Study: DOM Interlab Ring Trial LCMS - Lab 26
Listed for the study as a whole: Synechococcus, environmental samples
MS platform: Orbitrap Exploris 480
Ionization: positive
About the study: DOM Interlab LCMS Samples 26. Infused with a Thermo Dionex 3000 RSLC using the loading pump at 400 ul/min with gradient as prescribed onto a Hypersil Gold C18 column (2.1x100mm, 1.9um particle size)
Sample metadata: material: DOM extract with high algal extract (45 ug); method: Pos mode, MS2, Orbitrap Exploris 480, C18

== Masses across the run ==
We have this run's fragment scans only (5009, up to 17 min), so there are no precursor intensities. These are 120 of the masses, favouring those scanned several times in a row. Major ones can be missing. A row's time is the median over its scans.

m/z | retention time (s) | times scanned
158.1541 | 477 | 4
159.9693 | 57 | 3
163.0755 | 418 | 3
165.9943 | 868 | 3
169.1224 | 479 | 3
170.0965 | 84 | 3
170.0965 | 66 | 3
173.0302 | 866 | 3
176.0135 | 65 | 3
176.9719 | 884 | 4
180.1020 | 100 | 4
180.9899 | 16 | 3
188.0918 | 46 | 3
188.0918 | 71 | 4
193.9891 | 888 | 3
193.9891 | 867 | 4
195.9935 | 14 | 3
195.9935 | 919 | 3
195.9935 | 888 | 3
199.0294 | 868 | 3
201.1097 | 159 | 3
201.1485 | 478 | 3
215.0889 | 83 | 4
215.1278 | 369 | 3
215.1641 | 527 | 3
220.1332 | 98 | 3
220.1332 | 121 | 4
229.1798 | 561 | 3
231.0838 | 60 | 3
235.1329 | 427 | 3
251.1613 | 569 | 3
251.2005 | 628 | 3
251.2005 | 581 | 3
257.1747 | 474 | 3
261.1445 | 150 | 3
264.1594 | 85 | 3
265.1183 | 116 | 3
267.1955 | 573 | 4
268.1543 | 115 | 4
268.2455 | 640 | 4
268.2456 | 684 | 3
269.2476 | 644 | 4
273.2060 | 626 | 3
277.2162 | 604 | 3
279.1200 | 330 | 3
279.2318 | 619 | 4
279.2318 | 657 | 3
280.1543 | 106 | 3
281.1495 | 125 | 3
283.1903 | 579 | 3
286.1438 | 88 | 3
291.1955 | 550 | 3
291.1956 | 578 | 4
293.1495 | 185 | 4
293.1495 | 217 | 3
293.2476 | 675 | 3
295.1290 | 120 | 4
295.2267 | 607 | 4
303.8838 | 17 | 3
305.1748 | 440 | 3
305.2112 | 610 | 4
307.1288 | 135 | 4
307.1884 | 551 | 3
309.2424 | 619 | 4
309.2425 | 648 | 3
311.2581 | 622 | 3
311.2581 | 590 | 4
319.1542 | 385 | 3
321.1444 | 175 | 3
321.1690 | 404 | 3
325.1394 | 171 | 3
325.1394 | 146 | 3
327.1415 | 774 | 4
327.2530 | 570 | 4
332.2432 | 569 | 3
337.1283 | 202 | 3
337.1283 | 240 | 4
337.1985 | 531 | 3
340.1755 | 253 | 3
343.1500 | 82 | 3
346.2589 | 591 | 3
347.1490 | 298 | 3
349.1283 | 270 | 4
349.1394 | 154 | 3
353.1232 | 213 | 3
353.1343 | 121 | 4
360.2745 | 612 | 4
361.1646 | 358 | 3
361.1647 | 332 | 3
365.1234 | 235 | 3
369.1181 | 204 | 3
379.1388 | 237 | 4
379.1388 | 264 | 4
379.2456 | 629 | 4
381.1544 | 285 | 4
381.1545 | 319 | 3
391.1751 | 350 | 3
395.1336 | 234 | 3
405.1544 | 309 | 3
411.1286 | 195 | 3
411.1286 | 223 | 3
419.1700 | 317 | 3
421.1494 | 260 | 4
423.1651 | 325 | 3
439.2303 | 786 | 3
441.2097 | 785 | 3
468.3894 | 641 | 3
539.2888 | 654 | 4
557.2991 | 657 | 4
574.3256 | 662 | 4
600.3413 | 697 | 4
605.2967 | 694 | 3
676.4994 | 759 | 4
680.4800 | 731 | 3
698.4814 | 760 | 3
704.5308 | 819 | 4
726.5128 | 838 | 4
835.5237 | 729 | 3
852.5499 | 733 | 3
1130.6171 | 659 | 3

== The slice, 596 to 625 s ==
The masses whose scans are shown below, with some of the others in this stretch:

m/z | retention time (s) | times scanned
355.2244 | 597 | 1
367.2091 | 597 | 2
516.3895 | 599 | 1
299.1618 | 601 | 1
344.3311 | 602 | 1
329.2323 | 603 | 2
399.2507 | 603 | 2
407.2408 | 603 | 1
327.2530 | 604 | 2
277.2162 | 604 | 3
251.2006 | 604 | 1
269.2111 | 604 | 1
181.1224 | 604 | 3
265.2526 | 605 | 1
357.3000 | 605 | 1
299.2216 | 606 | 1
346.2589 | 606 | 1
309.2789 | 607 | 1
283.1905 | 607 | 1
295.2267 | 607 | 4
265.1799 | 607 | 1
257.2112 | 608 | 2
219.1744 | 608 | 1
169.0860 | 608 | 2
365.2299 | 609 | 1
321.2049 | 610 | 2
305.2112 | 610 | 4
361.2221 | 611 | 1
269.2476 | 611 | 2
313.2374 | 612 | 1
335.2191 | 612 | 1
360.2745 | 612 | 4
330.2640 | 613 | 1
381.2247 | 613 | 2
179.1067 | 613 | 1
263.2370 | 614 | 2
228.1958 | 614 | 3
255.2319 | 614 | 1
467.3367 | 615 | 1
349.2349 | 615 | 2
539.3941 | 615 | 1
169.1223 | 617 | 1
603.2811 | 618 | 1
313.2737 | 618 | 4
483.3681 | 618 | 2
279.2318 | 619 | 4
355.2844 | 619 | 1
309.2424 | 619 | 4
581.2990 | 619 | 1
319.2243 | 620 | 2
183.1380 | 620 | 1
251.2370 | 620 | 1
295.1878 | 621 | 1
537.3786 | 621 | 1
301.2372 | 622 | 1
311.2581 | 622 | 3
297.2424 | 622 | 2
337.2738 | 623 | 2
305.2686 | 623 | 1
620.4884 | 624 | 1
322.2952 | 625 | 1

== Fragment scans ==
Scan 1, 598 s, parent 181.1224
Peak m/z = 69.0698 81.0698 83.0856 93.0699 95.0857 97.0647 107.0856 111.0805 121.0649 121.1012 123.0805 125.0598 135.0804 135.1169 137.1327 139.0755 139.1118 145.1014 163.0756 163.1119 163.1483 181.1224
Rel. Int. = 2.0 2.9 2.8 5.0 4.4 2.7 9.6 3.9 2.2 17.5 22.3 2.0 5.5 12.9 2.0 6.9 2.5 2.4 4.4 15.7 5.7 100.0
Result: Composition C11H17O2+; not identified further.
Fragment ions:
  69.0698 C5H9+
  81.0698 C6H9+
  83.0856 C6H11+ loss of C5H6O2
  93.0699 C7H9+ loss of C4H8O2
  95.0857 C7H11+ loss of C4H6O2
  97.0647 C6H9O+ loss of C5H8O
  107.0856 C8H11+ loss of C3H6O2
  111.0805 C7H11O+ loss of C4H6O
  121.0649 C8H9O+ loss of C3H8O
  125.0598 C7H9O2+ loss of C4H8
  135.0804 C9H11O+ loss of C2H6O
  135.1169 C10H15+ loss of CH2O2
  137.1327 C10H17+ loss of CO2
  139.0755 C8H11O2+ loss of C3H6
  139.1118 C9H15O+ loss of C2H2O
  145.1014 C11H13+ loss of 2 H2O
  163.1119 C11H15O+ loss of H2O
  181.1224 C11H17O2+ precursor

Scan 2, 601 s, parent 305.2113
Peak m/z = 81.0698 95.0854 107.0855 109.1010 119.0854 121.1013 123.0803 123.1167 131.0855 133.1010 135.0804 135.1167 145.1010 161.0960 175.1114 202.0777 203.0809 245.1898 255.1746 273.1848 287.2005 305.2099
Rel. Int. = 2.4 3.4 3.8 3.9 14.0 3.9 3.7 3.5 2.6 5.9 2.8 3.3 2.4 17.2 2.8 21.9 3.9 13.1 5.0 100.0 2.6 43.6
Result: Composition C19H29O3+; not identified further.
Fragment ions:
  119.0854 C9H11+
  133.1010 C10H13+
  161.0960 C11H13O+
  245.1898 C17H25O+ loss of C2H4O2
  255.1746 C18H23O+
  273.1848 C18H25O2+ loss of CH4O
  305.2099 C19H29O3+ precursor

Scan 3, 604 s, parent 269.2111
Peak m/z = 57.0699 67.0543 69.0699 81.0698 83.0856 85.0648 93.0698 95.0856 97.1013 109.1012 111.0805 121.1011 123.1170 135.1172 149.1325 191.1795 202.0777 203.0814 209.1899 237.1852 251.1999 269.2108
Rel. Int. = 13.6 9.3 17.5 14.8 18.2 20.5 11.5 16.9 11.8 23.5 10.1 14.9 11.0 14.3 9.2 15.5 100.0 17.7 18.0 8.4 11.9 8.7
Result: Composition C16H29O3+; not identified further.
Fragment ions:
  57.0699 C4H9+
  67.0543 C5H7+
  69.0699 C5H9+
  81.0698 C6H9+
  83.0856 C6H11+
  85.0648 C5H9O+
  93.0698 C7H9+
  95.0856 C7H11+
  97.1013 C7H13+
  109.1012 C8H13+
  111.0805 C7H11O+
  123.1170 C9H15+
  135.1172 C10H15+
  149.1325 C11H17+
  191.1795 C14H23+ loss of C2H6O3
  209.1899 C14H25O+ loss of C2H4O2
  237.1852 C15H25O2+ loss of CH4O
  251.1999 C16H27O2+ loss of H2O
  269.2108 C16H29O3+ precursor

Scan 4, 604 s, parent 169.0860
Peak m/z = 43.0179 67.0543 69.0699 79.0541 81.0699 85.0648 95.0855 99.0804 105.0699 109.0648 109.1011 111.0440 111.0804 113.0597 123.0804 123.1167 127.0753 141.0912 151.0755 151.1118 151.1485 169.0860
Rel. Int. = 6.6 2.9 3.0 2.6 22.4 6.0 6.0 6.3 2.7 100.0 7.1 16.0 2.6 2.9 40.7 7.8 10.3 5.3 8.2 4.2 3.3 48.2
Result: Composition C9H13O3+; not identified further.
Fragment ions:
  43.0179 C2H3O+
  81.0699 C6H9+ loss of C3H4O3
  85.0648 C5H9O+ loss of C4H4O2
  95.0855 C7H11+ loss of C2H2O3
  99.0804 C6H11O+ loss of C3H2O2
  109.0648 C7H9O+ loss of C2H4O2
  111.0440 C6H7O2+ loss of C3H6O
  127.0753 C7H11O2+ loss of C2H2O
  141.0912 C8H13O2+ loss of CO
  151.0755 C9H11O2+ loss of H2O
  169.0860 C9H13O3+ precursor
Chance of each structure for C9H12O3 [M+H]+:
  3-methyl-2-(3-oxobutyl)-2H-furan-5-one, CC(=O)CCC1OC(=O)C=C1C, p=9%
  Epoxyoxophorone, CC1(C)CC(=O)C2OC2(C)C1=O, p=4%
  2-(3-oxobutyl)cyclopentane-1,3-dione, CC(=O)CCC1C(=O)CCC1=O, p=3%
  CC(=O)CCC1=C(C)COC1=O (in silico), p=3%
  none of these, p=81%

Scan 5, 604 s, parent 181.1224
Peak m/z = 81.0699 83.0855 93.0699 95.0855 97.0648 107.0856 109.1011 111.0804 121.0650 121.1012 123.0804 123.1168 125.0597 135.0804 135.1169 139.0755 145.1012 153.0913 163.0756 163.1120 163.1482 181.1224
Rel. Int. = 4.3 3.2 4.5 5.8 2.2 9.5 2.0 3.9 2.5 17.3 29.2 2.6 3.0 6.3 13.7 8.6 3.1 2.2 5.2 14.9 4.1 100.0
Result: Composition C11H17O2+; not identified further.
Fragment ions:
  81.0699 C6H9+
  83.0855 C6H11+ loss of C5H6O2
  93.0699 C7H9+ loss of C4H8O2
  95.0855 C7H11+ loss of C4H6O2
  97.0648 C6H9O+ loss of C5H8O
  107.0856 C8H11+ loss of C3H6O2
  109.1011 C8H13+ loss of C3H4O2
  111.0804 C7H11O+ loss of C4H6O
  121.0650 C8H9O+ loss of C3H8O
  123.1168 C9H15+ loss of C2H2O2
  125.0597 C7H9O2+ loss of C4H8
  135.0804 C9H11O+ loss of C2H6O
  135.1169 C10H15+ loss of CH2O2
  139.0755 C8H11O2+ loss of C3H6
  145.1012 C11H13+ loss of 2 H2O
  153.0913 C9H13O2+ loss of C2H4
  163.1120 C11H15O+ loss of H2O
  181.1224 C11H17O2+ precursor

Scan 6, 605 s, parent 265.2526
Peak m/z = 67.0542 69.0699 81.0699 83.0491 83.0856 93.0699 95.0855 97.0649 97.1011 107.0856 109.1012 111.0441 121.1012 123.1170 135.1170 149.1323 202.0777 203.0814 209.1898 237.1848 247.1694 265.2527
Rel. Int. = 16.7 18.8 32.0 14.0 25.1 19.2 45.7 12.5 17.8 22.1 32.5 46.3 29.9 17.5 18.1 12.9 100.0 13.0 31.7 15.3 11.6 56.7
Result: Composition C18H33O+; not identified further.
Fragment ions:
  67.0542 C5H7+
  69.0699 C5H9+
  81.0699 C6H9+
  83.0491 C5H7O+
  83.0856 C6H11+
  93.0699 C7H9+
  95.0855 C7H11+
  97.0649 C6H9O+
  97.1011 C7H13+
  107.0856 C8H11+
  109.1012 C8H13+
  123.1170 C9H15+
  135.1170 C10H15+
  149.1323 C11H17+
  209.1898 C14H25O+ loss of C4H8
  265.2527 C18H33O+ precursor
Chance of each structure for C18H32O [M+H]+:
  C#CC(O)C=CCCCCCCCCCCCCC (in silico), p=5%
  none of these, p=95%

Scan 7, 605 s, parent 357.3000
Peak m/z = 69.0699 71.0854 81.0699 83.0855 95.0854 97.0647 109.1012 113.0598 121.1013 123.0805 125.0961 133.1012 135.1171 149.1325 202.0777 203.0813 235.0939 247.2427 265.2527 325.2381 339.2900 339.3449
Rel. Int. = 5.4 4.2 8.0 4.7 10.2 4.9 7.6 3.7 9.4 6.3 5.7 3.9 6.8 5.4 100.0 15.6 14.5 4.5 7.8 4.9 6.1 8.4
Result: Likely formula C21H40O4 ([M+H]+, ion C21H41O4+). Some main peaks are unassigned, so the spectrum may be mixed.

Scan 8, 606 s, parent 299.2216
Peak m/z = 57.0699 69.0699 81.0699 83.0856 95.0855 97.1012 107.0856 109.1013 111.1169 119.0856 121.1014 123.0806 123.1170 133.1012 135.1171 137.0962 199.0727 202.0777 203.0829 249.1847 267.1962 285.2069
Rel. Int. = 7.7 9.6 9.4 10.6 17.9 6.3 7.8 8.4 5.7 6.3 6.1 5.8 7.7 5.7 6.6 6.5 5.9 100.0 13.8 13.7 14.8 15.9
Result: Likely formula C17H30O4 ([M+H]+, ion C17H31O4+).

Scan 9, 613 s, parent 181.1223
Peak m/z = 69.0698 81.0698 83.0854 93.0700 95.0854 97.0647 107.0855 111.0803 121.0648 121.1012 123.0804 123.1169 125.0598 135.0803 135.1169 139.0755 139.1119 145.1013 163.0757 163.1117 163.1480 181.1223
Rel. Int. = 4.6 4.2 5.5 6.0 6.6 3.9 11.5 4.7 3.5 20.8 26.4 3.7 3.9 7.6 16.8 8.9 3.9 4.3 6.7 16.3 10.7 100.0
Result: Composition C11H17O2+; not identified further.
Fragment ions:
  69.0698 C5H9+
  81.0698 C6H9+
  83.0854 C6H11+ loss of C5H6O2
  93.0700 C7H9+ loss of C4H8O2
  95.0854 C7H11+ loss of C4H6O2
  97.0647 C6H9O+ loss of C5H8O
  107.0855 C8H11+ loss of C3H6O2
  111.0803 C7H11O+ loss of C4H6O
  121.0648 C8H9O+ loss of C3H8O
  123.1169 C9H15+ loss of C2H2O2
  125.0598 C7H9O2+ loss of C4H8
  135.0803 C9H11O+ loss of C2H6O
  135.1169 C10H15+ loss of CH2O2
  139.0755 C8H11O2+ loss of C3H6
  139.1119 C9H15O+ loss of C2H2O
  145.1013 C11H13+ loss of 2 H2O
  163.1117 C11H15O+ loss of H2O
  181.1223 C11H17O2+ precursor
Chance of each structure for C11H16O2 [M+H]+:
  Dihydroactinidiolide, CC1(C)CCCC2(C)OC(=O)C=C12, p=12%
  CC1=C(C)C2(C)CC(=O)OC2(C)C1, p=4%
  none of these, p=84%

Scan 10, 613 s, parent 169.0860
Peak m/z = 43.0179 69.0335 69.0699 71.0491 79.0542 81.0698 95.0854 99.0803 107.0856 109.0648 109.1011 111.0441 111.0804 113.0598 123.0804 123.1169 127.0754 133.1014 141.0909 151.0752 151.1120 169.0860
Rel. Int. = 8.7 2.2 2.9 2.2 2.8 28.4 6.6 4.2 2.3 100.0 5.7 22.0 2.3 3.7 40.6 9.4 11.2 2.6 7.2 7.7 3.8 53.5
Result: Composition C9H13O3+; not identified further.
Fragment ions:
  43.0179 C2H3O+
  81.0698 C6H9+ loss of C3H4O3
  95.0854 C7H11+ loss of C2H2O3
  99.0803 C6H11O+ loss of C3H2O2
  109.0648 C7H9O+ loss of C2H4O2
  111.0441 C6H7O2+ loss of C3H6O
  127.0754 C7H11O2+ loss of C2H2O
  141.0909 C8H13O2+ loss of CO
  151.0752 C9H11O2+ loss of H2O
  169.0860 C9H13O3+ precursor
Chance of each structure for C9H12O3 [M+H]+:
  3-methyl-2-(3-oxobutyl)-2H-furan-5-one, CC(=O)CCC1OC(=O)C=C1C, p=9%
  Epoxyoxophorone, CC1(C)CC(=O)C2OC2(C)C1=O, p=4%
  2-(3-oxobutyl)cyclopentane-1,3-dione, CC(=O)CCC1C(=O)CCC1=O, p=3%
  CC(=O)CCC1=C(C)COC1=O (in silico), p=3%
  none of these, p=81%

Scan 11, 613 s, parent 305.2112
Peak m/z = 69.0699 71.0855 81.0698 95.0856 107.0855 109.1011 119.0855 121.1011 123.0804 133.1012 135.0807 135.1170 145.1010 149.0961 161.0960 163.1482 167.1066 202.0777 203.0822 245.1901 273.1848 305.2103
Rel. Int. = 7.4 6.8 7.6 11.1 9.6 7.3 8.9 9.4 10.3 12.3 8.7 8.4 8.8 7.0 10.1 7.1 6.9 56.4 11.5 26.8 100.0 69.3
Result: Composition C19H29O3+; not identified further.
Fragment ions:
  69.0699 C5H9+
  71.0855 C5H11+
  81.0698 C6H9+
  95.0856 C7H11+
  107.0855 C8H11+
  109.1011 C8H13+
  119.0855 C9H11+
  133.1012 C10H13+
  135.0807 C9H11O+
  135.1170 C10H15+
  145.1010 C11H13+
  149.0961 C10H13O+
  161.0960 C11H13O+
  163.1482 C12H19+
  167.1066 C10H15O2+
  245.1901 C17H25O+ loss of C2H4O2
  273.1848 C18H25O2+ loss of CH4O
  305.2103 C19H29O3+ precursor

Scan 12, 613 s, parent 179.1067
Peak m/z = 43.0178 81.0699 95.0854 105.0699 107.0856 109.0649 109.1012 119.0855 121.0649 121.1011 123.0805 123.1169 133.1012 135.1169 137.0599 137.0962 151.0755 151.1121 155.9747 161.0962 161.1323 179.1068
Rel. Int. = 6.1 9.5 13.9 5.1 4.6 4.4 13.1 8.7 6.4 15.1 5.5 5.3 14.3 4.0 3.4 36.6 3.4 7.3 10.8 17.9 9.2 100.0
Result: Likely formula C11H14O2 ([M+H]+, ion C11H15O2+). Class: Organooxygen compounds.
Fragment ions:
  43.0178 C2H3O+
  81.0699 C6H9+ loss of C5H6O2
  95.0854 C7H11+ loss of C4H4O2
  105.0699 C8H9+ loss of C3H6O2
  107.0856 C8H11+ loss of C3H4O2
  109.0649 C7H9O+ loss of C4H6O
  109.1012 C8H13+ loss of C3H2O2
  119.0855 C9H11+ loss of C2H4O2
  121.0649 C8H9O+ loss of C3H6O
  123.1169 C9H15+ loss of C2O2
  133.1012 C10H13+ loss of CH2O2
  135.1169 C10H15+ loss of CO2
  137.0599 C8H9O2+ loss of C3H6
  137.0962 C9H13O+ loss of C2H2O
  151.0755 C9H11O2+ loss of C2H4
  151.1121 C10H15O+ loss of CO
  161.0962 C11H13O+ loss of H2O
  179.1068 C11H15O2+ precursor
Chance of each structure for C11H14O2 [M+H]+:
  3-acetyl-2,4,4-trimethylcyclohexa-2,5-dien-1-one, CC(=O)C1=C(C)C(=O)C=CC1(C)C, p=16%
  2,6-dimethyl-6-(2-oxopropyl)cyclohexa-2,4-dien-1-one, CC(=O)CC1(C)C=CC=C(C)C1=O, p=10%
  5-acetyl-4,6,6-trimethylcyclohexa-2,4-dien-1-one, CC(=O)C1=C(C)C=CC(=O)C1(C)C, p=7%
  none of these, p=67%

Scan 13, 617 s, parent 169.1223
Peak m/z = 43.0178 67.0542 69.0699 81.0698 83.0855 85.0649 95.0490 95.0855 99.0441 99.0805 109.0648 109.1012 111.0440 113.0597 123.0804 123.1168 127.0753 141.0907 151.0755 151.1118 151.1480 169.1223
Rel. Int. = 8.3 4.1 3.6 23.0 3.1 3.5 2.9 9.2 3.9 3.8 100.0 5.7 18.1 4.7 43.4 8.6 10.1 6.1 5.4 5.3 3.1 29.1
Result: Composition C10H17O2+; not identified further.
Fragment ions:
  43.0178 C2H3O+
  67.0542 C5H7+
  81.0698 C6H9+ loss of C4H8O2
  95.0855 C7H11+ loss of C3H6O2
  109.0648 C7H9O+ loss of C3H8O
  109.1012 C8H13+ loss of C2H4O2
  111.0440 C6H7O2+ loss of C4H10
  113.0597 C6H9O2+ loss of C4H8
  123.1168 C9H15+ loss of CH2O2
  127.0753 C7H11O2+ loss of C3H6
  141.0907 C8H13O2+ loss of C2H4
  151.1118 C10H15O+ loss of H2O
  169.1223 C10H17O2+ precursor

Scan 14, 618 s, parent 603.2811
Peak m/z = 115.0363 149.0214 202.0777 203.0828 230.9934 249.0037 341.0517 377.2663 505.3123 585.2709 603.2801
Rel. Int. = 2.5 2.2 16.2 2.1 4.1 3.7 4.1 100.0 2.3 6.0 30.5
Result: A weak lead: SQMG 18:2, C27H48O11S, [M+Na]+.
Fragment ions:
  230.9934 C6H8NaO6S+
  341.0517 C9H18NaO10S+
  377.2663 C21H38NaO4+
  585.2709 C27H46NaO10S+ loss of H2O
  603.2801 C27H48NaO11S+ precursor

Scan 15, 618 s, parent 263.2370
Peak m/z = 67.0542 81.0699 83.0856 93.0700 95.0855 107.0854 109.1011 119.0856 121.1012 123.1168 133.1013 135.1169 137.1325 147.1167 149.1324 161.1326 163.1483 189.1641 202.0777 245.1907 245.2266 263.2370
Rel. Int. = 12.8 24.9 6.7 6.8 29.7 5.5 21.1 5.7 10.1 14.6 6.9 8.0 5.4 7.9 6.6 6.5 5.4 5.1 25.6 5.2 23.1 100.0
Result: Composition C18H31O+; not identified further.
Fragment ions:
  67.0542 C5H7+
  81.0699 C6H9+
  83.0856 C6H11+
  93.0700 C7H9+
  95.0855 C7H11+
  107.0854 C8H11+
  109.1011 C8H13+
  119.0856 C9H11+
  123.1168 C9H15+
  133.1013 C10H13+
  135.1169 C10H15+
  137.1325 C10H17+
  147.1167 C11H15+
  149.1324 C11H17+
  161.1326 C12H17+
  163.1483 C12H19+
  189.1641 C14H21+ loss of C4H10O
  245.2266 C18H29+ loss of H2O
  263.2370 C18H31O+ precursor

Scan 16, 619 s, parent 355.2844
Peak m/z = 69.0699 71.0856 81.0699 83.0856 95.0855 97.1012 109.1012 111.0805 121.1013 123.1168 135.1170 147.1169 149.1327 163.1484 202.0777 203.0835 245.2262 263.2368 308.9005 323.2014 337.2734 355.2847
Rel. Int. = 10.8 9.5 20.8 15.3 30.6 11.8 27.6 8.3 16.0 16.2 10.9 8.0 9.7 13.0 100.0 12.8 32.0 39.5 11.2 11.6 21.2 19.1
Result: Likely formula C21H38O4 ([M+H]+, ion C21H39O4+).
Fragment ions:
  69.0699 C5H9+
  71.0856 C5H11+
  81.0699 C6H9+
  83.0856 C6H11+
  95.0855 C7H11+
  97.1012 C7H13+
  109.1012 C8H13+
  111.0805 C7H11O+
  123.1168 C9H15+
  135.1170 C10H15+
  147.1169 C11H15+
  149.1327 C11H17+
  163.1484 C12H19+
  245.2262 C18H29+
  263.2368 C18H31O+ loss of C3H8O3
  337.2734 C21H37O3+ loss of H2O
  355.2847 C21H39O4+ precursor

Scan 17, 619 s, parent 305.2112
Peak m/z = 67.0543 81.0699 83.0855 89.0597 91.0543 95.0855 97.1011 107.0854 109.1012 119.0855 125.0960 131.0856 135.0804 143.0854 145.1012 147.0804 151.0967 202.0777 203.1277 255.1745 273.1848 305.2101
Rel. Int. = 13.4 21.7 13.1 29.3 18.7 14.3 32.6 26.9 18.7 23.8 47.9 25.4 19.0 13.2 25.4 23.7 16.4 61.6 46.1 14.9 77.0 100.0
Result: Composition C19H29O3+; not identified further.
Fragment ions:
  67.0543 C5H7+
  81.0699 C6H9+
  83.0855 C6H11+
  91.0543 C7H7+
  95.0855 C7H11+
  97.1011 C7H13+
  107.0854 C8H11+
  109.1012 C8H13+
  119.0855 C9H11+
  125.0960 C8H13O+
  131.0856 C10H11+
  135.0804 C9H11O+
  143.0854 C11H11+
  145.1012 C11H13+
  147.0804 C10H11O+
  255.1745 C18H23O+
  273.1848 C18H25O2+ loss of CH4O
  305.2101 C19H29O3+ precursor

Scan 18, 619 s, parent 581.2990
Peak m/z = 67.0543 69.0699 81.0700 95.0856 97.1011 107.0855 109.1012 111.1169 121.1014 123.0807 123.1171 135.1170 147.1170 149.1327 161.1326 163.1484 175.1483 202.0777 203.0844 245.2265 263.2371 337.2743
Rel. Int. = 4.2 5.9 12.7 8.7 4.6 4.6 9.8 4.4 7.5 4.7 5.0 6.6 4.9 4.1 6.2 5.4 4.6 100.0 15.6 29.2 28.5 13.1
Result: Appears at about the same time as scan 14, and together they fit one molecule, C27H48O11S, as [M+Na]+ there and [M+H]+ here. So this ion is probably C27H49O11S+.
Fragment ions:
  67.0543 C5H7+
  69.0699 C5H9+
  81.0700 C6H9+
  95.0856 C7H11+
  97.1011 C7H13+
  107.0855 C8H11+
  109.1012 C8H13+
  111.1169 C8H15+
  123.1171 C9H15+
  135.1170 C10H15+
  147.1170 C11H15+
  149.1327 C11H17+
  161.1326 C12H17+
  163.1484 C12H19+
  175.1483 C13H19+
  245.2265 C18H29+
  263.2371 C18H31O+
  337.2743 C21H37O3+

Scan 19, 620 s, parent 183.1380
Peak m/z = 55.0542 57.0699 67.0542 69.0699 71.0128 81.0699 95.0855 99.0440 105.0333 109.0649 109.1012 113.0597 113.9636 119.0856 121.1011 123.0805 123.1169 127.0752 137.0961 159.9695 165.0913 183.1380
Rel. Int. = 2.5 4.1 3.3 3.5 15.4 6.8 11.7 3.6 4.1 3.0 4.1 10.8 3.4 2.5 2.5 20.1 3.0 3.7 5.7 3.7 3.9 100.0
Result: Composition C11H19O2+; not identified further.
Fragment ions:
  55.0542 C4H7+
  57.0699 C4H9+
  67.0542 C5H7+
  69.0699 C5H9+
  71.0128 C3H3O2+
  81.0699 C6H9+
  95.0855 C7H11+ loss of C4H8O2
  99.0440 C5H7O2+ loss of C6H12
  109.0649 C7H9O+ loss of C4H10O
  109.1012 C8H13+ loss of C3H6O2
  113.0597 C6H9O2+ loss of C5H10
  119.0856 C9H11+
  123.1169 C9H15+ loss of C2H4O2
  127.0752 C7H11O2+ loss of C4H8
  137.0961 C9H13O+ loss of C2H6O
  183.1380 C11H19O2+ precursor

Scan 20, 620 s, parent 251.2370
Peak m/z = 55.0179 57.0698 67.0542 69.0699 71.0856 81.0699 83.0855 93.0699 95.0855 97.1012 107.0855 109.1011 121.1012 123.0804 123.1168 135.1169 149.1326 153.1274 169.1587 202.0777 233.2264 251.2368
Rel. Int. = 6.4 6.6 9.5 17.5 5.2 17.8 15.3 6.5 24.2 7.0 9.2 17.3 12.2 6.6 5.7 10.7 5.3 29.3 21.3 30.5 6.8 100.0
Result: Composition C17H31O+; not identified further.
Fragment ions:
  55.0179 C3H3O+
  57.0698 C4H9+
  67.0542 C5H7+
  69.0699 C5H9+
  71.0856 C5H11+
  81.0699 C6H9+
  83.0855 C6H11+
  93.0699 C7H9+
  95.0855 C7H11+
  97.1012 C7H13+
  107.0855 C8H11+
  109.1011 C8H13+
  123.1168 C9H15+
  135.1169 C10H15+
  149.1326 C11H17+
  153.1274 C10H17O+ loss of C7H14
  169.1587 C11H21O+ loss of C6H10
  233.2264 C17H29+ loss of H2O
  251.2368 C17H31O+ precursor

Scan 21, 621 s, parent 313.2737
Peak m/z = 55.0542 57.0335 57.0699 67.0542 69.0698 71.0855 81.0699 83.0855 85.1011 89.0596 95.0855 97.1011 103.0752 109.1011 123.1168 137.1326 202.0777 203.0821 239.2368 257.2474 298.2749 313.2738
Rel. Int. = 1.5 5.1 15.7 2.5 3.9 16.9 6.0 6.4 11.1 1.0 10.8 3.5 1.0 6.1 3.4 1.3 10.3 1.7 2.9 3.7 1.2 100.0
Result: Composition C19H37O3+; not identified further. Class: Glycerolipids.
Fragment ions:
  55.0542 C4H7+
  57.0335 C3H5O+
  57.0699 C4H9+
  67.0542 C5H7+
  69.0698 C5H9+
  71.0855 C5H11+
  81.0699 C6H9+
  83.0855 C6H11+
  85.1011 C6H13+
  95.0855 C7H11+
  97.1011 C7H13+
  103.0752 C5H11O2+
  109.1011 C8H13+
  123.1168 C9H15+
  137.1326 C10H17+
  239.2368 C16H31O+ loss of C3H6O2
  257.2474 C16H33O2+ loss of C3H4O
  313.2738 C19H37O3+ precursor

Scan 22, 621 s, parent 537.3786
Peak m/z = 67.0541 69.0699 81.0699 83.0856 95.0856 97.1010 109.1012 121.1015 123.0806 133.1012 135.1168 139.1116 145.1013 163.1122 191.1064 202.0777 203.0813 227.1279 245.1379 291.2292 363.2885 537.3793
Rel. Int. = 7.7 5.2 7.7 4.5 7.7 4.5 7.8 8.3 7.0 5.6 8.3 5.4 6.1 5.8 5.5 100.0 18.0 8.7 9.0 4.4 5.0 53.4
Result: Best ion formula, uncertain: C31H53O7+.
Fragment ions:
  67.0541 C5H7+
  69.0699 C5H9+
  81.0699 C6H9+
  83.0856 C6H11+
  95.0856 C7H11+
  97.1010 C7H13+
  109.1012 C8H13+
  133.1012 C10H13+
  135.1168 C10H15+
  139.1116 C9H15O+
  145.1013 C11H13+
  163.1122 C11H15O+
  191.1064 C12H15O2+
  227.1279 C12H19O4+
  245.1379 C12H21O5+
  363.2885 C23H39O3+
  537.3793 C31H53O7+ precursor

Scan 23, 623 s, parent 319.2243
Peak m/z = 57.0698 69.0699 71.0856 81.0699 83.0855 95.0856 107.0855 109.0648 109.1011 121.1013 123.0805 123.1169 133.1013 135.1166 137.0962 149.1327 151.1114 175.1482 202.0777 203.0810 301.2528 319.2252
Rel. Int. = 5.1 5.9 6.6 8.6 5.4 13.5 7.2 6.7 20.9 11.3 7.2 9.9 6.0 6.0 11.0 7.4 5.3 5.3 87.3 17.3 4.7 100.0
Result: Best ion formula, uncertain: C18H32NaO3+. Another ion of the same compound would help confirm this.

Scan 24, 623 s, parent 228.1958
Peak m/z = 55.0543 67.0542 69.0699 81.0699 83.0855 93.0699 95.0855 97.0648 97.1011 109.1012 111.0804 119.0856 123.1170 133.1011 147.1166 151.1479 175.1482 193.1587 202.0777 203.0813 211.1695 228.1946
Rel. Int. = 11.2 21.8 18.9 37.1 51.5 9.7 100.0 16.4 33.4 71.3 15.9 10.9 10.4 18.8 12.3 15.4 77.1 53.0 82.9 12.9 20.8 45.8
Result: Composition C13H26NO2+; not identified further.
Fragment ions:
  55.0543 C4H7+
  67.0542 C5H7+
  69.0699 C5H9+
  81.0699 C6H9+
  83.0855 C6H11+
  93.0699 C7H9+
  95.0855 C7H11+
  97.0648 C6H9O+
  97.1011 C7H13+
  109.1012 C8H13+
  111.0804 C7H11O+
  119.0856 C9H11+
  123.1170 C9H15+
  133.1011 C10H13+
  147.1166 C11H15+
  151.1479 C11H19+ loss of C2H7NO2
  175.1482 C13H19+ loss of 2 H2O + NH3
  193.1587 C13H21O+ loss of H2O + NH3
  211.1695 C13H23O2+ loss of NH3
  228.1946 C13H26NO2+ precursor

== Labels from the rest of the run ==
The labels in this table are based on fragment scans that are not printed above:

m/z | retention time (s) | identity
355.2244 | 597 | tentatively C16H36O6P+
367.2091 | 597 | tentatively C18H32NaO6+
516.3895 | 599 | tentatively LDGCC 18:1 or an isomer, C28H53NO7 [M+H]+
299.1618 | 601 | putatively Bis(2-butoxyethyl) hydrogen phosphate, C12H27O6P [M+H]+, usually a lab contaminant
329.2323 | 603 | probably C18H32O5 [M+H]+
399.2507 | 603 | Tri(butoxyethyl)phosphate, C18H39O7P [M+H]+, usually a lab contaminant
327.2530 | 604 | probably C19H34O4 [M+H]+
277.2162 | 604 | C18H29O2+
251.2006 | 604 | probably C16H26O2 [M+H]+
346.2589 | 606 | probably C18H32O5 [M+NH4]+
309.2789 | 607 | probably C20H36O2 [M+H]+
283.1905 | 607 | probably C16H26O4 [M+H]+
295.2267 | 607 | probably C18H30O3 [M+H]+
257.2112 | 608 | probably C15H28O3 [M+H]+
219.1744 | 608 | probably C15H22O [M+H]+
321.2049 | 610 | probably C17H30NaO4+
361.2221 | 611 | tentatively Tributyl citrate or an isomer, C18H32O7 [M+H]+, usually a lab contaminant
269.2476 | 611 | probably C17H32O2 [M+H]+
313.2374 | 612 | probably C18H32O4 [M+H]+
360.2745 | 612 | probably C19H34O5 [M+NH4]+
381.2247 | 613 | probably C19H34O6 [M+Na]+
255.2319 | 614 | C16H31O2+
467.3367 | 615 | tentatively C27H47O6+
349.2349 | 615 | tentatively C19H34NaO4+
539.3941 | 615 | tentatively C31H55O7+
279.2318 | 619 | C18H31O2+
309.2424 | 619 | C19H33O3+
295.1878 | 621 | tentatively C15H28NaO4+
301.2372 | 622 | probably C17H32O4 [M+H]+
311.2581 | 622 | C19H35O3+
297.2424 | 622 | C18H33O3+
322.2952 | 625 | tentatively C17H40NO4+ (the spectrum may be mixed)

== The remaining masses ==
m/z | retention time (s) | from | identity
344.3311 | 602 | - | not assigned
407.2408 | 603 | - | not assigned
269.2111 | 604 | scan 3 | C16H29O3+
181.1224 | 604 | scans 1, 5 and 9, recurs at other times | C11H17O2+ (perhaps background, or a peak's tail)
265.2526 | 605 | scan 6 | C18H33O+
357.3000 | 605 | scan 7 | probably C21H40O4 [M+H]+ (the spectrum may be mixed)
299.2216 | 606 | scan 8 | probably C17H30O4 [M+H]+
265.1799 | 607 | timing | probably [M+H-H2O]+ of the molecule that gives 283.1905 (C16H26O4)
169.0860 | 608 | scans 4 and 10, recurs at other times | C9H13O3+ (perhaps background, or a peak's tail)
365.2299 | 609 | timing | probably [M+Na]+ of the molecule that gives 360.2745 (C19H34O5)
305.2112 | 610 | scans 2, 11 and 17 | C19H29O3+
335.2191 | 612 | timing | probably [M+Na]+ of the molecule that gives 313.2374 (C18H32O4)
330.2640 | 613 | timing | probably [M+NH4]+ of the molecule that gives 313.2374 (C18H32O4)
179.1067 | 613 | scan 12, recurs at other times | probably C11H14O2 [M+H]+ (perhaps background, or a peak's tail)
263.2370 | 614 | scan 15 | C18H31O+
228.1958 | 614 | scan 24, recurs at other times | C13H26NO2+ (perhaps background, or a peak's tail)
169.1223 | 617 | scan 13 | C10H17O2+
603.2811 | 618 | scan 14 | tentatively SQMG 18:2, C27H48O11S [M+Na]+
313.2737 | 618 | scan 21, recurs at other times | C19H37O3+ (perhaps background, or a peak's tail)
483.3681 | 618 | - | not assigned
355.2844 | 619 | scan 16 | probably C21H38O4 [M+H]+
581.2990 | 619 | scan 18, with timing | probably [M+H]+ of the molecule that gives 603.2811 (tentatively SQMG 18:2)
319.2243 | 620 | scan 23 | tentatively C18H32NaO3+
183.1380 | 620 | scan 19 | C11H19O2+
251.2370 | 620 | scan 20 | C17H31O+
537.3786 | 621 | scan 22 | tentatively C31H53O7+
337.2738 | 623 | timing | probably [M+H-H2O]+ of the molecule that gives 355.2844 (C21H38O4)
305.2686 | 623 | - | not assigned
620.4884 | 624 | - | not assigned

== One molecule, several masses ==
- At 607 s, 2 masses probably come from one molecule, C16H26O4: 283.1905 [M+H]+ and 265.1799 [M+H-H2O]+.
- At 612 s, 3 masses probably come from one molecule, C18H32O4: 313.2374 [M+H]+, 335.2191 [M+Na]+ and 330.2640 [M+NH4]+.
- At 612 s, 2 masses probably come from one molecule, C19H34O5: 360.2745 [M+NH4]+ and 365.2299 [M+Na]+.
- At 618 s, 2 masses probably come from one molecule, tentatively SQMG 18:2 (C27H48O11S): 603.2811 [M+Na]+ and 581.2990 [M+H]+.
- At 619 s, 2 masses probably come from one molecule, C21H38O4: 355.2844 [M+H]+ and 337.2738 [M+H-H2O]+.